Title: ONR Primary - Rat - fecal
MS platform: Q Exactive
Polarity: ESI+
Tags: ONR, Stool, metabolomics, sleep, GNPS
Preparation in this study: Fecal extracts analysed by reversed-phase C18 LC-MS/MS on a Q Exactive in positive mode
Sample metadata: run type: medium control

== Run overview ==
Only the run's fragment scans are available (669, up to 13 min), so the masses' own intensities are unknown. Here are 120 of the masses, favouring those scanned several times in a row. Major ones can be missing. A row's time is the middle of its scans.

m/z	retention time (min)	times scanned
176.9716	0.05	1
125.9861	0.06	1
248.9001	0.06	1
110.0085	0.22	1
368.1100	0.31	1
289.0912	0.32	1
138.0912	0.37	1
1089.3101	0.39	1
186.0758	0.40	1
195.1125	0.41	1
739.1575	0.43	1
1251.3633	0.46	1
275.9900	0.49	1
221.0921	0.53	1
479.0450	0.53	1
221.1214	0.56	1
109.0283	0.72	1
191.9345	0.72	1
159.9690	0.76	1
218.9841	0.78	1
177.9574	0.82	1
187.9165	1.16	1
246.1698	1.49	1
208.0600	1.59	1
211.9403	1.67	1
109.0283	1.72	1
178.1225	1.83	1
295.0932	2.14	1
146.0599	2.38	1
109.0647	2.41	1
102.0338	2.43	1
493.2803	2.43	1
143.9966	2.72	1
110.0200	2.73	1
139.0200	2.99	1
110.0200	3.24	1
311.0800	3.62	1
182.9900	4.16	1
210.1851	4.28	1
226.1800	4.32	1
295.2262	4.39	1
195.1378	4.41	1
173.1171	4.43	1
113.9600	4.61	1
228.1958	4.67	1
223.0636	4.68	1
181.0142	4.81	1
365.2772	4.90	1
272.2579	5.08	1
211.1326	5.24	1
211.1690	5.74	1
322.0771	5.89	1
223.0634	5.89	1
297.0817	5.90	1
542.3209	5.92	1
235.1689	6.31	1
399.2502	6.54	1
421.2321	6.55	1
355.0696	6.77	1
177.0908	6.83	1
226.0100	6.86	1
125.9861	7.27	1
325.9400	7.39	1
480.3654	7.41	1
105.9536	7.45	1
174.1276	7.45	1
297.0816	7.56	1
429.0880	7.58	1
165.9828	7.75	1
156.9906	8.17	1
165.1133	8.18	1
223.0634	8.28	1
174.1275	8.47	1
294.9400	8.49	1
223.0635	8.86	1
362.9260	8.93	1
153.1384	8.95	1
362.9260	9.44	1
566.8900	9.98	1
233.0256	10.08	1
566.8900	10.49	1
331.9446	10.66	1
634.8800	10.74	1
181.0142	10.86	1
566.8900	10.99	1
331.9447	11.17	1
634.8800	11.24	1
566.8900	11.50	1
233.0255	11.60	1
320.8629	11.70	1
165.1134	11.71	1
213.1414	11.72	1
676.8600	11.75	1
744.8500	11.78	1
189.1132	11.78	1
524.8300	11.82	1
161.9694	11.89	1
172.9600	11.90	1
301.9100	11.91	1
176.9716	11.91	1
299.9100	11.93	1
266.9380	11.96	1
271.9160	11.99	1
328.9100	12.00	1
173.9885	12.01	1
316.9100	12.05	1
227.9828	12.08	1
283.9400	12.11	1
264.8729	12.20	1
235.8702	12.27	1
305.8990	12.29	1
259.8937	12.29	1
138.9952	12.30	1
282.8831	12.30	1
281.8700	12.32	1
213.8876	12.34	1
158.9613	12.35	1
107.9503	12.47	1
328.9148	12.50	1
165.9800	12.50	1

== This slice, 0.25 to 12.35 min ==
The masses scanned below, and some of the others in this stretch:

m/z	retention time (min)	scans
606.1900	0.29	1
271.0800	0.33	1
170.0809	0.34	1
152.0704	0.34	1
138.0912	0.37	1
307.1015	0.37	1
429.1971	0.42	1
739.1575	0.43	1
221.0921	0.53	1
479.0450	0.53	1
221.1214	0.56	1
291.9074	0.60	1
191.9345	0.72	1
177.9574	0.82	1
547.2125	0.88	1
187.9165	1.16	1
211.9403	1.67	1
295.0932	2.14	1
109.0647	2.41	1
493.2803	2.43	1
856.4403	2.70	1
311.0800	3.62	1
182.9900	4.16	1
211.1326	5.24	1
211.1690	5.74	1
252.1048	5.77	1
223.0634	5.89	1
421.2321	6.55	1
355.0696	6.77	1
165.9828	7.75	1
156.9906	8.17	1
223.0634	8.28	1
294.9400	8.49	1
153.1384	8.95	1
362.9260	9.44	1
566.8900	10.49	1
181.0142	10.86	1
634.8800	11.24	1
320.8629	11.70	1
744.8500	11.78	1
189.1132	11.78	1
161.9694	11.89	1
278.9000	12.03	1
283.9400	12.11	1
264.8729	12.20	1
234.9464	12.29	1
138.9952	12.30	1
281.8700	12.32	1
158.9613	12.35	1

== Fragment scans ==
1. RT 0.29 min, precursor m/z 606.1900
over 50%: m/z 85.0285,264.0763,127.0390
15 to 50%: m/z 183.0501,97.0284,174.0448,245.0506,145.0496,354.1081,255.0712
Tentative formulas, best first: C20H37N3O16P+ 0.30.

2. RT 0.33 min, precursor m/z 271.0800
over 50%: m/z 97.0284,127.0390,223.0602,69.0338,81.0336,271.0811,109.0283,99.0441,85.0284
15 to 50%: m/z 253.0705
The ion is C12H15O7+.
Annotated peaks: 69.0338 C4H5O+ | 81.0336 C5H5O+ | 85.0284 C4H5O2+ | 97.0284 C5H5O2+ | 99.0441 C5H7O2+ | 109.0283 C6H5O2+ | 127.0390 C6H7O3+ | 223.0602 C11H11O5+ loss of CH4O2 | 253.0705 C12H13O6+ loss of H2O | 271.0811 C12H15O7+ precursor

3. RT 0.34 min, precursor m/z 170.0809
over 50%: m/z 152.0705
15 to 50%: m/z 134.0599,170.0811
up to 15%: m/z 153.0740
pyridoxine, Cc1ncc(CO)c(CO)c1O; C8H11NO3, [M+H]+. No standard was run. Class: Pyridines and derivatives.
Annotated peaks: 134.0599 C8H8NO+ loss of 2 H2O | 152.0705 C8H10NO2+ loss of H2O | 170.0811 C8H12NO3+ precursor
Possible structures for C8H11NO3 [M+H]+ (probability): pyridoxine, Cc1ncc(CO)c(CO)c1O, p=0.90 | other, p=0.10

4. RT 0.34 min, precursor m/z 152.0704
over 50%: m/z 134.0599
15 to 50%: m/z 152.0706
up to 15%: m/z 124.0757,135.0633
Elutes with scan 3, and the two masses fit one molecule, C8H11NO3, as [M+H]+ there and [M+H-H2O]+ here. The ion is then C8H10NO2+.
Annotated peaks: 124.0757 C7H10NO+ loss of CO | 134.0599 C8H8NO+ loss of H2O | 152.0706 C8H10NO2+ precursor

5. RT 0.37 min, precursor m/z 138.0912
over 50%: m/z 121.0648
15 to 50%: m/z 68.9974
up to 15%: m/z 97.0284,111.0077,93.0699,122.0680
The ion is C8H12NO+. Class: Benzene and substituted derivatives.
Annotated peaks: 93.0699 C7H9+ loss of CH3NO | 121.0648 C8H9O+ loss of NH3

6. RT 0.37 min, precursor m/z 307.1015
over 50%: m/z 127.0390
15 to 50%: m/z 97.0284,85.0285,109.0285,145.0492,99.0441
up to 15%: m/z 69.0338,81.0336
The ion is C12H19O9+.
Annotated peaks: 69.0338 C4H5O+ | 81.0336 C5H5O+ | 85.0285 C4H5O2+ | 97.0284 C5H5O2+ | 99.0441 C5H7O2+ | 109.0285 C6H5O2+ | 127.0390 C6H7O3+ | 145.0492 C6H9O4+

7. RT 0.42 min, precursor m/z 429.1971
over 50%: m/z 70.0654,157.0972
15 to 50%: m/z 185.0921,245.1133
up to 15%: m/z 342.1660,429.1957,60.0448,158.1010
Ion C18H29N4O8+, likely [M+H]+ of C18H28N4O8; structure open. Class: Polypeptides.
Annotated peaks: 60.0448 C2H6NO+ | 70.0654 C4H8N+ | 157.0972 C7H13N2O2+ | 185.0921 C8H13N2O3+ | 245.1133 C10H17N2O5+ | 342.1660 C15H24N3O6+ loss of C3H5NO2 | 429.1957 C18H29N4O8+ precursor
Possible structures for C18H28N4O8 [M+H]+ (probability): NC(CO)C(=O)N1CCCC1C(=O)N1CCCC1C(=O)NC(CCC(=O)O)C(=O)O (in silico), p=0.07 | NC(CO)C(=O)N1CCCC1C(=O)NC(CCC(=O)O)C(=O)N1CCCC1C(=O)O (in silico), p=0.04 | other, p=0.89

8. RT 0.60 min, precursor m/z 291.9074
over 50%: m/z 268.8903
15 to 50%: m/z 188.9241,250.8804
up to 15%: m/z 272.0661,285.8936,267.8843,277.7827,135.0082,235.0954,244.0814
Reads as inorganic or metal-containing ion.

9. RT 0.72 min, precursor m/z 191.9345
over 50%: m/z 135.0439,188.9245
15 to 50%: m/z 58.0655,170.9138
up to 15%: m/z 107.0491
No confident match or formula.

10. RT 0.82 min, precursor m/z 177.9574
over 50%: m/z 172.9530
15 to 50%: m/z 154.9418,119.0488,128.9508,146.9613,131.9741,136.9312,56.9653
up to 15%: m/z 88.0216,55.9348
Reads as inorganic or metal-containing ion.

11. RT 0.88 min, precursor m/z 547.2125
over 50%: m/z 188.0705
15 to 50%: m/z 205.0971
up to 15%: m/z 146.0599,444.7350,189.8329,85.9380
Tentative formulas, best first: C23H35N2O13+ 0.25.

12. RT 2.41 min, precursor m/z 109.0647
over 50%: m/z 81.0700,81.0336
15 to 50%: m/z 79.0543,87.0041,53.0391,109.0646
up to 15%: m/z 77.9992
Ion C7H9O+, likely [M+H]+ of C7H8O; structure open.
Annotated peaks: 53.0391 C4H5+ loss of C3H4O | 79.0543 C6H7+ loss of CH2O | 81.0336 C5H5O+ loss of C2H4 | 81.0700 C6H9+ loss of CO | 109.0646 C7H9O+ precursor
Possible structures for C7H8O [M+H]+ (probability): 2-Allylfuran, C=CCc1ccco1, p=0.06 | 3-prop-2-enylfuran, C=CCc1ccoc1, p=0.04 | other, p=0.90

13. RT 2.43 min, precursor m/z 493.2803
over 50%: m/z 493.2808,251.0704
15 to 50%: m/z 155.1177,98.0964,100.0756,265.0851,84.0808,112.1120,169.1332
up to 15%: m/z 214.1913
Ion C28H37N4O4+, likely [M+H]+ of C28H36N4O4; structure open.
Annotated peaks: 84.0808 C5H10N+ | 98.0964 C6H12N+ | 100.0756 C5H10NO+ | 112.1120 C7H14N+ | 155.1177 C8H15N2O+ | 169.1332 C9H17N2O+ | 214.1913 C11H24N3O+ | 251.0704 C16H11O3+ | 265.0851 C17H13O3+ | 493.2808 C28H37N4O4+ precursor
Possible structures for C28H36N4O4 [M+H]+ (probability): O=C1C2c3cc(ccc3OC2c2ccc(O)cc2)C2CC(O)=NCCCN1CCCCNCCCN2, p=0.28 | O=C1CC2NCCCNCCCCN(CCCN1)C(=O)C=Cc1ccc(O)c(c1)Oc1ccc2cc1, p=0.17 | O=C1CC2NCCCCNCCCN(CCCN1)C(=O)C1c3cc2ccc3OC1c1ccc(O)cc1, p=0.05 | O=C1CC2NCCCNCCCCN(CCCN1)C(=O)C1c3c(cccc32)OC1c1ccc(O)cc1, p=0.04 | other, p=0.46

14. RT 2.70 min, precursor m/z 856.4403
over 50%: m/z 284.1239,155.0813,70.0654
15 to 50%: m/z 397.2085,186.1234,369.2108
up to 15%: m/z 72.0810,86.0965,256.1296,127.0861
Ion C37H62N9O14+, likely [M+H]+ of C37H61N9O14; structure open.
Annotated peaks: 70.0654 C4H8N+ | 72.0810 C4H10N+ | 86.0965 C5H12N+ | 127.0861 C6H11N2O+ | 155.0813 C7H11N2O2+ | 186.1234 C8H16N3O2+ | 284.1239 C12H18N3O5+

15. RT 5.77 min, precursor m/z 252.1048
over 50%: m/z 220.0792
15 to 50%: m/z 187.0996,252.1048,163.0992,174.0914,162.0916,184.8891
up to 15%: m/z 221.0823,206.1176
Best ion formula, uncertain: C13H18NO2S+.
Annotated peaks: 162.0916 C10H12NO+ loss of C3H6OS | 163.0992 C10H13NO+• | 174.0914 C11H12NO+ loss of C2H6OS | 187.0996 C12H13NO+• | 206.1176 C12H16NO2+ loss of CH2S | 220.0792 C12H14NOS+ loss of CH4O | 252.1048 C13H18NO2S+ precursor

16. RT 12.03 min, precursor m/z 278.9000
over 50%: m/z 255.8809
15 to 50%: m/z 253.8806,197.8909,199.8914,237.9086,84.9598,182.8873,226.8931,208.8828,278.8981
Reads as inorganic or metal-containing ion.

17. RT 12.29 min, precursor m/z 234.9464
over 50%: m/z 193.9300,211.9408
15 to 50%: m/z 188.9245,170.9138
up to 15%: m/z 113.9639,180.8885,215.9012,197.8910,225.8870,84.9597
Reads as inorganic or metal-containing ion.

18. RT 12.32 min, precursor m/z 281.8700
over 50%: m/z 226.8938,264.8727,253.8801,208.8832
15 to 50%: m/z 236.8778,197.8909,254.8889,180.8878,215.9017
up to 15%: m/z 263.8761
Reads as inorganic or metal-containing ion.

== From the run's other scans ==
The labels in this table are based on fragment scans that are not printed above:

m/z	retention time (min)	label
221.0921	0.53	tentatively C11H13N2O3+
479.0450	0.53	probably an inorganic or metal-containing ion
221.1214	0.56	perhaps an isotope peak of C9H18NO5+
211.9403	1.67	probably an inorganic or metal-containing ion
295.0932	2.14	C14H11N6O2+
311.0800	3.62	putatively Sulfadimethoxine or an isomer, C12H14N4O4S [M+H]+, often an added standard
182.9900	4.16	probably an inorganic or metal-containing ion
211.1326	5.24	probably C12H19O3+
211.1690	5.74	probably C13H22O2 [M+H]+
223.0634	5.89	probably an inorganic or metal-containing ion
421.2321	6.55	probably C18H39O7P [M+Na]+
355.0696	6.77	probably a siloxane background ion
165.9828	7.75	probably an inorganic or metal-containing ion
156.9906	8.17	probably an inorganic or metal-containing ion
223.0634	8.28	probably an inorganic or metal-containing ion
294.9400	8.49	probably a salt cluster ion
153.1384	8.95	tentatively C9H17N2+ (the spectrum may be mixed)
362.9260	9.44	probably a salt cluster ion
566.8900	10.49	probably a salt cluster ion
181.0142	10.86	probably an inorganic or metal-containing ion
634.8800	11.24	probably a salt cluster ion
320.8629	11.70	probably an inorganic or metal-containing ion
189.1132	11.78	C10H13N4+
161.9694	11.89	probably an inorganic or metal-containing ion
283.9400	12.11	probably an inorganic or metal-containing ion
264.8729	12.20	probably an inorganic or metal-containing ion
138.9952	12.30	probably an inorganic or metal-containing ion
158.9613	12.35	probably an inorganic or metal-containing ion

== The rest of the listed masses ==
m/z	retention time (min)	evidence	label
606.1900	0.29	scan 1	unassigned
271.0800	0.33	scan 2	C12H15O7+
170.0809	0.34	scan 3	pyridoxine, C8H11NO3 [M+H]+
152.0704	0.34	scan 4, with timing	probably [M+H-H2O]+ of the molecule that gives 170.0809 (pyridoxine)
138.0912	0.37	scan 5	C8H12NO+
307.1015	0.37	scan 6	C12H19O9+
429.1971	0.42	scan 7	probably C18H28N4O8 [M+H]+
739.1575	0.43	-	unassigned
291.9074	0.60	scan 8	probably an inorganic or metal-containing ion
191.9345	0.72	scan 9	unassigned
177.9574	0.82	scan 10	probably an inorganic or metal-containing ion
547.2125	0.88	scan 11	unassigned
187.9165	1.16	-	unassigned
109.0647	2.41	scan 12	probably C7H8O [M+H]+
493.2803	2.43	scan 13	probably C28H36N4O4 [M+H]+
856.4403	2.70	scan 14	probably C37H61N9O14 [M+H]+
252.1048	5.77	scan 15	tentatively C13H18NO2S+
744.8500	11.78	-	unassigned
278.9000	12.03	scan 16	probably an inorganic or metal-containing ion
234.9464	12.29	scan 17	probably an inorganic or metal-containing ion
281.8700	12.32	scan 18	probably an inorganic or metal-containing ion

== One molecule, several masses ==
- At 0.34 min, 2 masses probably come from one molecule, pyridoxine (C8H11NO3): 170.0809 [M+H]+ and 152.0704 [M+H-H2O]+.